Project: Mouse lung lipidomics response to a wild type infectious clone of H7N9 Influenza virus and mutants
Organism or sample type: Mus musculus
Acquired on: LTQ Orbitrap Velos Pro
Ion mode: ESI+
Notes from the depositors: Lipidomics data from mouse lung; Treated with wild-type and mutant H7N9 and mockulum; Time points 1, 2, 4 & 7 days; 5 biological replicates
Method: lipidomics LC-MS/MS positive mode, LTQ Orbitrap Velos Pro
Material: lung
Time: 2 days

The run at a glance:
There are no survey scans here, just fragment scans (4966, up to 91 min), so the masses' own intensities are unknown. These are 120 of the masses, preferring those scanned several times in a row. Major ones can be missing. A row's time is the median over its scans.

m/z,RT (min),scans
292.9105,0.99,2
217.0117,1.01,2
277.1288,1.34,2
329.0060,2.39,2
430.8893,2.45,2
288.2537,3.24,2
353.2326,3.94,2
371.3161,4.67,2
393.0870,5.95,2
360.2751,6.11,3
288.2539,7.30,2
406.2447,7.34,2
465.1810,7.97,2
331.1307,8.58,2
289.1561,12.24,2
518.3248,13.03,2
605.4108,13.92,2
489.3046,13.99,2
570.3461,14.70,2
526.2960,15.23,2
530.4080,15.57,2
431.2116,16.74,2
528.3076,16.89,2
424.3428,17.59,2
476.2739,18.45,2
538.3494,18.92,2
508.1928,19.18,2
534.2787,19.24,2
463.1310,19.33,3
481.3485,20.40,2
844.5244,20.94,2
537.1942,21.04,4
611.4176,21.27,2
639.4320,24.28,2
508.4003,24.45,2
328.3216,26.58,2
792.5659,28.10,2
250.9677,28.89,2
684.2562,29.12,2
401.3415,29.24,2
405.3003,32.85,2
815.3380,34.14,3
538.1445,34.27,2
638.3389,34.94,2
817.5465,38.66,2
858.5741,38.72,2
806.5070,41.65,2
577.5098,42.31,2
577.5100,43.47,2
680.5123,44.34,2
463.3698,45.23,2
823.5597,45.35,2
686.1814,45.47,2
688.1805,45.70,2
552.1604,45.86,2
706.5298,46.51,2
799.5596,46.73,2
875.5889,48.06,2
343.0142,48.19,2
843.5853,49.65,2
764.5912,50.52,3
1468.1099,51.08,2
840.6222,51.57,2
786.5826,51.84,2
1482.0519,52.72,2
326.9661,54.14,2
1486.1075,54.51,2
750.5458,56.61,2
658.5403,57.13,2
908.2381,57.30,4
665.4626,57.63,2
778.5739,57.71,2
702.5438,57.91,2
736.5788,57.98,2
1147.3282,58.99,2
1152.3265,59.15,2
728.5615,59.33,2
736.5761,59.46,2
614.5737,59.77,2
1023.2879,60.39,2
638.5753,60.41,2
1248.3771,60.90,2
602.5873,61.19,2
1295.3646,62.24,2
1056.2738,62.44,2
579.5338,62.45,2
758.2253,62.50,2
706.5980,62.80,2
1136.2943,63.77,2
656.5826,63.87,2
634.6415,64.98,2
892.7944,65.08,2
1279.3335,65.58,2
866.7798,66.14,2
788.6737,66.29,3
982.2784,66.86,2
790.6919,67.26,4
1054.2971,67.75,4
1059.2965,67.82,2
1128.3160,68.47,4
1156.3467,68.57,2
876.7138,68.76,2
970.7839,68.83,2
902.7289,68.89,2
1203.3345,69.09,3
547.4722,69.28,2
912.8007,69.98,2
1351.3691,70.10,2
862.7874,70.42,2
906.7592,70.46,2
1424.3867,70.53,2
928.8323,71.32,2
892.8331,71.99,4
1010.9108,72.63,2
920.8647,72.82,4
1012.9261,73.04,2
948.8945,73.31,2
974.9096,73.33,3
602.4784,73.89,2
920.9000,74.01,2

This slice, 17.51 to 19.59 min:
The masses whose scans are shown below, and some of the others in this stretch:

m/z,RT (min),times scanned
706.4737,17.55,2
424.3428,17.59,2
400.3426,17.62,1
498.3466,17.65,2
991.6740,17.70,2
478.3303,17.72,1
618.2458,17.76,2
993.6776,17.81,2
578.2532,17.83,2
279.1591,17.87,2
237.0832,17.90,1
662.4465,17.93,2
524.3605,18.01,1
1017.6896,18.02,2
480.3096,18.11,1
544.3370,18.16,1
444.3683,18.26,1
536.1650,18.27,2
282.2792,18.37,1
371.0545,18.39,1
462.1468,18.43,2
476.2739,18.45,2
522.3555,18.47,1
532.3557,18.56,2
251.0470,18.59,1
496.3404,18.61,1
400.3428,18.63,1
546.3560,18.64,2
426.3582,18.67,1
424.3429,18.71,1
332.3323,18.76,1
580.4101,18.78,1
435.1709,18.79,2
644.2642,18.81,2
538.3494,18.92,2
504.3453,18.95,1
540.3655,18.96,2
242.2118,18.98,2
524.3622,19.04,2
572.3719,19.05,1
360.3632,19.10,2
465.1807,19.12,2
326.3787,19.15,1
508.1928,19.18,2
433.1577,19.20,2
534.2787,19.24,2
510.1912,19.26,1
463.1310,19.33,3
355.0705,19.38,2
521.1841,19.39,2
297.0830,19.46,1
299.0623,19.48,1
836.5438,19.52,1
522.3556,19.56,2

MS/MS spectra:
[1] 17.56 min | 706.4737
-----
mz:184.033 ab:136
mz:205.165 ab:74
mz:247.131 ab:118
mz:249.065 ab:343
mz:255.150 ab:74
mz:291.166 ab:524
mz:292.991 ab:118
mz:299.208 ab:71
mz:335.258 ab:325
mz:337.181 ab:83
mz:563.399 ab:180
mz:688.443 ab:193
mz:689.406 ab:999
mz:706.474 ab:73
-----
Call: Tentative composition C36H68NO12+. This scan alone may not settle the call.

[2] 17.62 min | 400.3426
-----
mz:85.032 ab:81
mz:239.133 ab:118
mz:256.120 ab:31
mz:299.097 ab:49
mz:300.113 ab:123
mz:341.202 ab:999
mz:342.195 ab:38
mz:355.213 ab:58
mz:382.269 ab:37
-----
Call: Tentative composition C23H46NO4+. Some main peaks are unassigned, so the spectrum may be mixed.

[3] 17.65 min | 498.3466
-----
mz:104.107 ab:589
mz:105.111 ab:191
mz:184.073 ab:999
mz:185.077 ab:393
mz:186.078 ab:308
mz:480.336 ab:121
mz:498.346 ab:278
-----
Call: Tentative composition C24H51NO7P+. The selected precursor is its M+2 isotope peak.

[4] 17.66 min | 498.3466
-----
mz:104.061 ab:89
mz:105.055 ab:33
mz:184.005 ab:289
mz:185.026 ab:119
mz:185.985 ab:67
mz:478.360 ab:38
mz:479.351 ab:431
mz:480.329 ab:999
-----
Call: Tentative composition C24H51NO7P+. The selected precursor is its M+2 isotope peak.

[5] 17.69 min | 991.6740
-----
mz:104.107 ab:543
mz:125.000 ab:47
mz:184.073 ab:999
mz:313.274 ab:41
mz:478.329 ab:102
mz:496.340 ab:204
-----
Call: Ion formula C48H101N2O14P2+; adduct and structure open. Likely class: Glycerophospholipids.
Peaks:
  m/z 496.340 C24H51NO7P+
  m/z 478.329 C24H49NO6P+
  m/z 313.274 C19H37O3+
  m/z 184.073 C5H15NO4P+
  m/z 125.000 C2H6O4P+
  m/z 104.107 C5H14NO+

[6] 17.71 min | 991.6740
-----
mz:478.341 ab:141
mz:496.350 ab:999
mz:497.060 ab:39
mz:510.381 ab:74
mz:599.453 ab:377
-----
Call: Ion formula C48H101N2O14P2+; adduct and structure open. This scan alone may not settle the call.
Peaks:
  m/z 599.453 C34H63O8+
  m/z 510.381 C29H52NO6+

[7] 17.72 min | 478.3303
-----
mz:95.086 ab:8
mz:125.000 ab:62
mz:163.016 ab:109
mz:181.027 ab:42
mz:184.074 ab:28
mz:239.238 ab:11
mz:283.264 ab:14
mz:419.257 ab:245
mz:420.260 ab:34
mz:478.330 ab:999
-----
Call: Likely the lipid LPC O-16:2 (C24H48NO6P, [M+H]+).
Peaks:
  m/z 478.330 precursor
  m/z 419.257 C21H40O6P+
  m/z 283.264 C18H35O2+
  m/z 239.238 C16H31O+
  m/z 184.074 C5H15NO4P+
  m/z 181.027 C5H10O5P+
  m/z 163.016 C5H8O4P+
  m/z 125.000 C2H6O4P+

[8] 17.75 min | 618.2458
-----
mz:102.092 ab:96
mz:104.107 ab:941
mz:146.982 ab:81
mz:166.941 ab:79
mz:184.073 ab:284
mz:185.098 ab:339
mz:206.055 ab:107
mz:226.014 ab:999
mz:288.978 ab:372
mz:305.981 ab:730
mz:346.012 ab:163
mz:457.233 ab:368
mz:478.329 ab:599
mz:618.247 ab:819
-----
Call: Small ions: 104.107 C5H14NO+, 102.092 C5H12NO+.

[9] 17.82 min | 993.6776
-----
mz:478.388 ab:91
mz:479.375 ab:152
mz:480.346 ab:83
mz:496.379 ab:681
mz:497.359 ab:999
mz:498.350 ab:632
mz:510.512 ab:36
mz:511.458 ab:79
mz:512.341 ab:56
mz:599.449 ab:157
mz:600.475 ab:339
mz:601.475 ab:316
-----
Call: Tentative composition C48H101N2O14P2+. The selected precursor is its M+2 isotope peak.

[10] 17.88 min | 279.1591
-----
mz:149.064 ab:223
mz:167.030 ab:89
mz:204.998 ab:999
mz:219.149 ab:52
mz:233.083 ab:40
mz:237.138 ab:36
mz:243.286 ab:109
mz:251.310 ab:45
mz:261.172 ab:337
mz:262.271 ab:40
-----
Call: Ion formula C16H23O4+; adduct and structure open. This scan alone may not settle the call. Some main peaks are unassigned, so the spectrum may be mixed.

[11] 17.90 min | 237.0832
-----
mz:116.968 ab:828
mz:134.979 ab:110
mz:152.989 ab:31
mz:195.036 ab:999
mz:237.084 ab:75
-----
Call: Likely inorganic or metal-containing ion.

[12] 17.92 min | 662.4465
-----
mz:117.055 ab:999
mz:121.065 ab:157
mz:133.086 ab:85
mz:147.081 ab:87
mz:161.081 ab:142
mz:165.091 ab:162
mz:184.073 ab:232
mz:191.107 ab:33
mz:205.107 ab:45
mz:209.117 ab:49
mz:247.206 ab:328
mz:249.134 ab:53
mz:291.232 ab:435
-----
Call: [M+NH4]+ of C34H60O11; a weak lead is CCCCCCCCCc1ccc(OCCOCCOCCOCCOCCOCCOCCOCCOCC(=O)OC)cc1 or something close to it. Likely class: Phenol ethers.
Chance of each structure for C34H60O11 [M+NH4]+:
  CCCCCCCCCc1ccc(OCCOCCOCCOCCOCCOCCOCCOCCOCC(=O)OC)cc1 24%
  CCCCCCCCCc1ccc(OCCOCCOCCOCCOCCOCCOCCOCCOCCC(=O)O)cc1 17%
  something else 59%
Peaks:
  m/z 291.232 C19H31O2+
  m/z 249.134 C11H21O6+
  m/z 247.206 C17H27O+
  m/z 209.117 C12H17O3+
  m/z 205.107 C9H17O5+
  m/z 165.091 C10H13O2+
  m/z 161.081 C7H13O4+
  m/z 147.081 C10H11O+
  m/z 133.086 C6H13O3+
  m/z 121.065 C8H9O+
  m/z 117.055 C5H9O3+

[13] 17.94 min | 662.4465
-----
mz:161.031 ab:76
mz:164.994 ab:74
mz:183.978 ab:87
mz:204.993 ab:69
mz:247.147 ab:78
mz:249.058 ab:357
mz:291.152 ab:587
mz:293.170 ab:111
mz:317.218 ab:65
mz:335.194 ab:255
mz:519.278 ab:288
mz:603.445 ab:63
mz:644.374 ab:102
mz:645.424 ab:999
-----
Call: Ion formula C34H64NO11+; adduct and structure open. This scan alone may not settle the call.

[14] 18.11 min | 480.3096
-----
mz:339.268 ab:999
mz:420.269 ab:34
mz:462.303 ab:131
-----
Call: Likely the lipid LPE 18:1 (C23H46NO7P, [M+H]+). This scan alone may not settle the call.

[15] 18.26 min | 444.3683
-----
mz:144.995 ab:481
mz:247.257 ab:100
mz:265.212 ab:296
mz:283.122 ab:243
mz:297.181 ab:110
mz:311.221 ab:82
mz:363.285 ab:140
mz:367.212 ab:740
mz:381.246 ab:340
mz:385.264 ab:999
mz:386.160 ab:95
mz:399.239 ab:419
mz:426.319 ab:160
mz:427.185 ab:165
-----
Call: Tentative composition C25H50NO5+. This scan alone may not settle the call.

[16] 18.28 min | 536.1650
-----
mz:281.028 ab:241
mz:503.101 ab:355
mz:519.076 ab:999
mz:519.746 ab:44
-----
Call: Likely siloxane background ion. This scan alone may not settle the call.

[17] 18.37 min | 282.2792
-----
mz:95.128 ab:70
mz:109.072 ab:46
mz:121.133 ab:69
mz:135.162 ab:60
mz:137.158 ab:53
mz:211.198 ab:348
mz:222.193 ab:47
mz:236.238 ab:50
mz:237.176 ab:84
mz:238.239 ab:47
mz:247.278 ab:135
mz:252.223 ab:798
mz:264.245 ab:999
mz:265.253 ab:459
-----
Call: Tentative composition C18H36NO+.
Peaks:
  m/z 265.253 C18H33O+
  m/z 236.238 C16H30N+

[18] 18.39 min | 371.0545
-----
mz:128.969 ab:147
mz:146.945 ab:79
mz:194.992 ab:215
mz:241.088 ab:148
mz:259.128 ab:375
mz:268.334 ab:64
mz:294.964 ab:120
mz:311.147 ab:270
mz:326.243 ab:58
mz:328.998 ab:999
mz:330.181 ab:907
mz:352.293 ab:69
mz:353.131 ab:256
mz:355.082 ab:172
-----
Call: Likely metal adduct ion. This scan alone may not settle the call.

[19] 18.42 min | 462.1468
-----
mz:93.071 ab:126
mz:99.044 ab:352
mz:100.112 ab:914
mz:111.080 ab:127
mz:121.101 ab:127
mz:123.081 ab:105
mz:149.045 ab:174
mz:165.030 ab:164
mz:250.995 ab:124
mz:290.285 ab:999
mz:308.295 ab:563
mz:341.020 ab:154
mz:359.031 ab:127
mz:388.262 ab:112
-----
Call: Small ions: 149.045 C5H9O5+, 123.081 C8H11O+, 121.101 C9H13+, 111.080 C7H11O+, 100.112 C6H14N+, 99.044 C5H7O2+, 93.071 C7H9+.

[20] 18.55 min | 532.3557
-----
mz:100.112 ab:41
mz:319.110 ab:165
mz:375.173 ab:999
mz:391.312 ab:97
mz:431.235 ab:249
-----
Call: Candidate ion formulas, none certain: C31H51NO4P+ 0.24.

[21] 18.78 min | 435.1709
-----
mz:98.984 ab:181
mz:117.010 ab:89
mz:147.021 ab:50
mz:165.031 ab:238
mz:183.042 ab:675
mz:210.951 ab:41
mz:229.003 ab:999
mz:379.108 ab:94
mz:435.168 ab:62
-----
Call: Likely formula C19H32O7P2 ([M+H]+, ion C19H33O7P2+).
Chance of each structure for C19H32O7P2 [M+H]+:
  CC(C)(C)c1ccc(OP2OCC(CO)(COP(O)O)CO2)c(C(C)(C)C)c1 (in silico) 18%
  something else 82%
Peaks:
  m/z 435.168 precursor
  m/z 379.108 C15H25O7P2+
  m/z 229.003 C5H11O6P2+
  m/z 165.031 C5H10O4P+
  m/z 147.021 C5H8O3P+
  m/z 98.984 H4O4P+

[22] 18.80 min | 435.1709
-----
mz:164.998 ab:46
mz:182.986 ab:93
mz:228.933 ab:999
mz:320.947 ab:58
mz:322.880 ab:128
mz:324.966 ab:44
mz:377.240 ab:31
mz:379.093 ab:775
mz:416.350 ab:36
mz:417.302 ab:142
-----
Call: Tentative composition C19H33O7P2+. This scan alone may not settle the call. Some main peaks are unassigned, so the spectrum may be mixed.

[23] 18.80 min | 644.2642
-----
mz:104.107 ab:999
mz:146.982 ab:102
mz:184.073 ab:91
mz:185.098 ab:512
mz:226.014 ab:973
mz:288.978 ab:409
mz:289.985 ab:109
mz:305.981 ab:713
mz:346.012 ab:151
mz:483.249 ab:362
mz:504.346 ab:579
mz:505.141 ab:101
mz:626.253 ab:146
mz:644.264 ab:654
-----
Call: Mass differences fit H2O to 626.253. Small ions: 104.107 C5H14NO+.

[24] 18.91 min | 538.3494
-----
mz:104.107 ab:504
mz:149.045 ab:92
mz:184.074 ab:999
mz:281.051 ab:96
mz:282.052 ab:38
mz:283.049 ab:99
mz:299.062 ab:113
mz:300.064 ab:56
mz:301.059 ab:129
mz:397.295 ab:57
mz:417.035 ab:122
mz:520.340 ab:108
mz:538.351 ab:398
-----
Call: Likely the lipid LPC 18:1;O (C26H52NO8P, [M+H]+).
Peaks:
  m/z 538.351 precursor
  m/z 520.340 C26H51NO7P+
  m/z 397.295 C23H41O5+
  m/z 184.074 C5H15NO4P+
  m/z 149.045 C5H9O5+
  m/z 104.107 C5H14NO+

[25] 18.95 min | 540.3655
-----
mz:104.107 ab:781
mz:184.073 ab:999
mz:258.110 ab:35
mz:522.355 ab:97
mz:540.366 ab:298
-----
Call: Likely formula C26H54NO8P ([M+H]+, ion C26H55NO8P+). Likely class: Glycerophospholipids.
Peaks:
  m/z 540.366 precursor
  m/z 522.355 C26H53NO7P+
  m/z 184.073 C5H15NO4P+
  m/z 104.107 C5H14NO+

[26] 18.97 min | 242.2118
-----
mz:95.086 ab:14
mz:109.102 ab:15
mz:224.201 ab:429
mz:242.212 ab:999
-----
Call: Likely formula C14H27NO2 ([M+H]+, ion C14H28NO2+).
Chance of each structure for C14H27NO2 [M+H]+:
  14-aminotetradec-9-enoic acid, NCCCCC=CCCCCCCCC(=O)O 16%
  something else 84%
Peaks:
  m/z 242.212 precursor
  m/z 224.201 C14H26NO+

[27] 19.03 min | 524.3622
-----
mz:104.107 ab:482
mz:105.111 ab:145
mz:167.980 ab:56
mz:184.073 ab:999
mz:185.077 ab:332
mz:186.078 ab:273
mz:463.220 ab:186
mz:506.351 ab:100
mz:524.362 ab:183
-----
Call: Tentative composition C26H53NO7P+. Likely class: Glycerophospholipids. The selected precursor is its M+2 isotope peak.

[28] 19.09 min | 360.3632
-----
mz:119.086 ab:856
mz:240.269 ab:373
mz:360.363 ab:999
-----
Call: [M]+ of C25H46N; a weak lead is (4-ethylphenyl)methyl-dimethyl-tetradecylazanium, CCCCCCCCCCCCCC[N+](C)(C)Cc1ccc(CC)cc1 or something close to it. Likely class: Benzene and substituted derivatives.
Chance of each structure for C25H46N [M]+:
  (4-ethylphenyl)methyl-dimethyl-tetradecylazanium, CCCCCCCCCCCCCC[N+](C)(C)Cc1ccc(CC)cc1 37%
  something else 63%
Peaks:
  m/z 360.363 precursor
  m/z 240.269 C16H34N+
  m/z 119.086 C9H11+

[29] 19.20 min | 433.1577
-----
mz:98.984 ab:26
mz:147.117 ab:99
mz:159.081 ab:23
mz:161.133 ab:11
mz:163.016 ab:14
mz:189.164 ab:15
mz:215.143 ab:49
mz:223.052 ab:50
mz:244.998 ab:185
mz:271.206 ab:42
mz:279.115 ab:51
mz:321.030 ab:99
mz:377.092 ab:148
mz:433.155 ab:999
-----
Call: Small ions: 161.133 C12H17+, 147.117 C11H15+.

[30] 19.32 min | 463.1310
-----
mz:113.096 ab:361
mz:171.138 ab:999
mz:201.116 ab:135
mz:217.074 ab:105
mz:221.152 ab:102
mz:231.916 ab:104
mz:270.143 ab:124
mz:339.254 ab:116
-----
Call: Small ions: 171.138 C10H19O2+, 113.096 C7H13O+.

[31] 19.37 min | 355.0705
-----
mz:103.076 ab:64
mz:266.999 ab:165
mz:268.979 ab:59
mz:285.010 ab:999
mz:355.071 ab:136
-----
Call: Likely siloxane background ion.

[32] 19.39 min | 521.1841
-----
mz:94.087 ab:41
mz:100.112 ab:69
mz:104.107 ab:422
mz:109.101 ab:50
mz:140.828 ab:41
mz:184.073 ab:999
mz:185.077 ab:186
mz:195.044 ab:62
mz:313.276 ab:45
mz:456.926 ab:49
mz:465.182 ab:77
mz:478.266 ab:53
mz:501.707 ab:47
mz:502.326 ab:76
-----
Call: Small ions: 104.107 C5H14NO+, 100.112 C6H14N+.

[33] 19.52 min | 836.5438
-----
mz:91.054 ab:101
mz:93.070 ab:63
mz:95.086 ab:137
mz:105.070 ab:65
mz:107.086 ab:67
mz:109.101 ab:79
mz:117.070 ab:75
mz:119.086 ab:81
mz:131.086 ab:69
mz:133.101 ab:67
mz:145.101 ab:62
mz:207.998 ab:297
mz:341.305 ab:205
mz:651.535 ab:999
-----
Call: Lipid: PS 40:6 (C46H78NO10P, [M+H]+).
Peaks:
  m/z 341.305 C21H41O3+
  m/z 145.101 C11H13+
  m/z 133.101 C10H13+
  m/z 131.086 C10H11+
  m/z 119.086 C9H11+
  m/z 117.070 C9H9+
  m/z 109.101 C8H13+
  m/z 107.086 C8H11+
  m/z 105.070 C8H9+
  m/z 95.086 C7H11+
  m/z 93.070 C7H9+
  m/z 91.054 C7H7+

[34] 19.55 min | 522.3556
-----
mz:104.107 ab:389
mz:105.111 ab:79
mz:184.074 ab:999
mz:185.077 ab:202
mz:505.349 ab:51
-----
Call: LPC 18:1, C26H52NO7P, [M+H]+; lysophosphatidylcholine by its class-specific fragments.
Peaks:
  m/z 184.074 C5H15NO4P+
  m/z 104.107 C5H14NO+

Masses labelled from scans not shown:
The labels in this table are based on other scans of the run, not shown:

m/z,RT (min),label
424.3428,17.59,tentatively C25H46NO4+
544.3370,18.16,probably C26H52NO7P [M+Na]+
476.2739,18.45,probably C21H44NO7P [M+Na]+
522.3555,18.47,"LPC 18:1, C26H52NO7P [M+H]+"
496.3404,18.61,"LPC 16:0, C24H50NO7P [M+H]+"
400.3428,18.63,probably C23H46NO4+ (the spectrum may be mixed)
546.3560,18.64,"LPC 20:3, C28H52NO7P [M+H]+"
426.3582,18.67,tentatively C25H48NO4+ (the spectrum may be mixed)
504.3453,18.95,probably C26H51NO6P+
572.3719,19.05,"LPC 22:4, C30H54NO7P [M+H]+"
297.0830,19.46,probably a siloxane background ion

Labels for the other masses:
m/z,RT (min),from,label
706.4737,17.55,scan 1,tentatively C36H68NO12+
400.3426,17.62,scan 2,tentatively C23H46NO4+ (the spectrum may be mixed)
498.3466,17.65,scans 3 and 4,perhaps an isotope peak of C24H51NO7P+
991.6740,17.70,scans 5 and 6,C48H101N2O14P2+
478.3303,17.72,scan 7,"likely LPC O-16:2, C24H48NO6P [M+H]+"
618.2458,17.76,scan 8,unlabelled
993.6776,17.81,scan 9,perhaps an isotope peak of C48H101N2O14P2+
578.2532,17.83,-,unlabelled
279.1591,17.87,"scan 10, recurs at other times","probably C16H23O4+ (the spectrum may be mixed) (perhaps background, or a peak's tail)"
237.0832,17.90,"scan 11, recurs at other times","probably an inorganic or metal-containing ion (perhaps background, or a peak's tail)"
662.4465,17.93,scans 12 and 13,"tentatively CCCCCCCCCc1ccc(OCCOCCOCCOCCOCCOCCOCCOCCOCC(=O)OC)cc1 or an isomer, C34H60O11 [M+NH4]+, usually a lab contaminant"
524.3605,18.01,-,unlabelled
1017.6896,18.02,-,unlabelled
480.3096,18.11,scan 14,"likely LPE 18:1, C23H46NO7P [M+H]+"
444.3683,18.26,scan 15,tentatively C25H50NO5+
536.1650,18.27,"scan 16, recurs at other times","probably a siloxane background ion (perhaps background, or a peak's tail)"
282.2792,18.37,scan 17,tentatively C18H36NO+
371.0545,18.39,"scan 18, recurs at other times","probably a metal adduct ion (perhaps background, or a peak's tail)"
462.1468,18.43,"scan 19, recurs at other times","unlabelled (perhaps background, or a peak's tail)"
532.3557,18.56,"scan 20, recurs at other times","unlabelled (perhaps background, or a peak's tail)"
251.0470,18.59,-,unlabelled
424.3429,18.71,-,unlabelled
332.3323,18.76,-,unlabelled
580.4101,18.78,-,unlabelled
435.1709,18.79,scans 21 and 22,probably C19H32O7P2 [M+H]+
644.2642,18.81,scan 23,unlabelled
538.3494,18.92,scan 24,"likely LPC 18:1;O, C26H52NO8P [M+H]+"
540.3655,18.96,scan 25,probably C26H54NO8P [M+H]+
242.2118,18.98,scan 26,probably C14H27NO2 [M+H]+
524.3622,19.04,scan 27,perhaps an isotope peak of C26H53NO7P+
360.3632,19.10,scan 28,"tentatively (4-ethylphenyl)methyl-dimethyl-tetradecylazanium or an isomer, C25H46N [M]+, usually a lab contaminant"
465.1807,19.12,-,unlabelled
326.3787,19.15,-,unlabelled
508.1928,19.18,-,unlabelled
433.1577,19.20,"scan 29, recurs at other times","unlabelled (perhaps background, or a peak's tail)"
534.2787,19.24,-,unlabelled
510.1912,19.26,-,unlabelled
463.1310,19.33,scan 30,unlabelled
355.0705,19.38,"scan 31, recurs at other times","probably a siloxane background ion (perhaps background, or a peak's tail)"
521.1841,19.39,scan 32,unlabelled
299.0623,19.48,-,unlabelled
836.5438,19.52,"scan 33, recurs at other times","PS 40:6, C46H78NO10P [M+H]+ (perhaps background, or a peak's tail)"
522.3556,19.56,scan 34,"LPC 18:1, C26H52NO7P [M+H]+"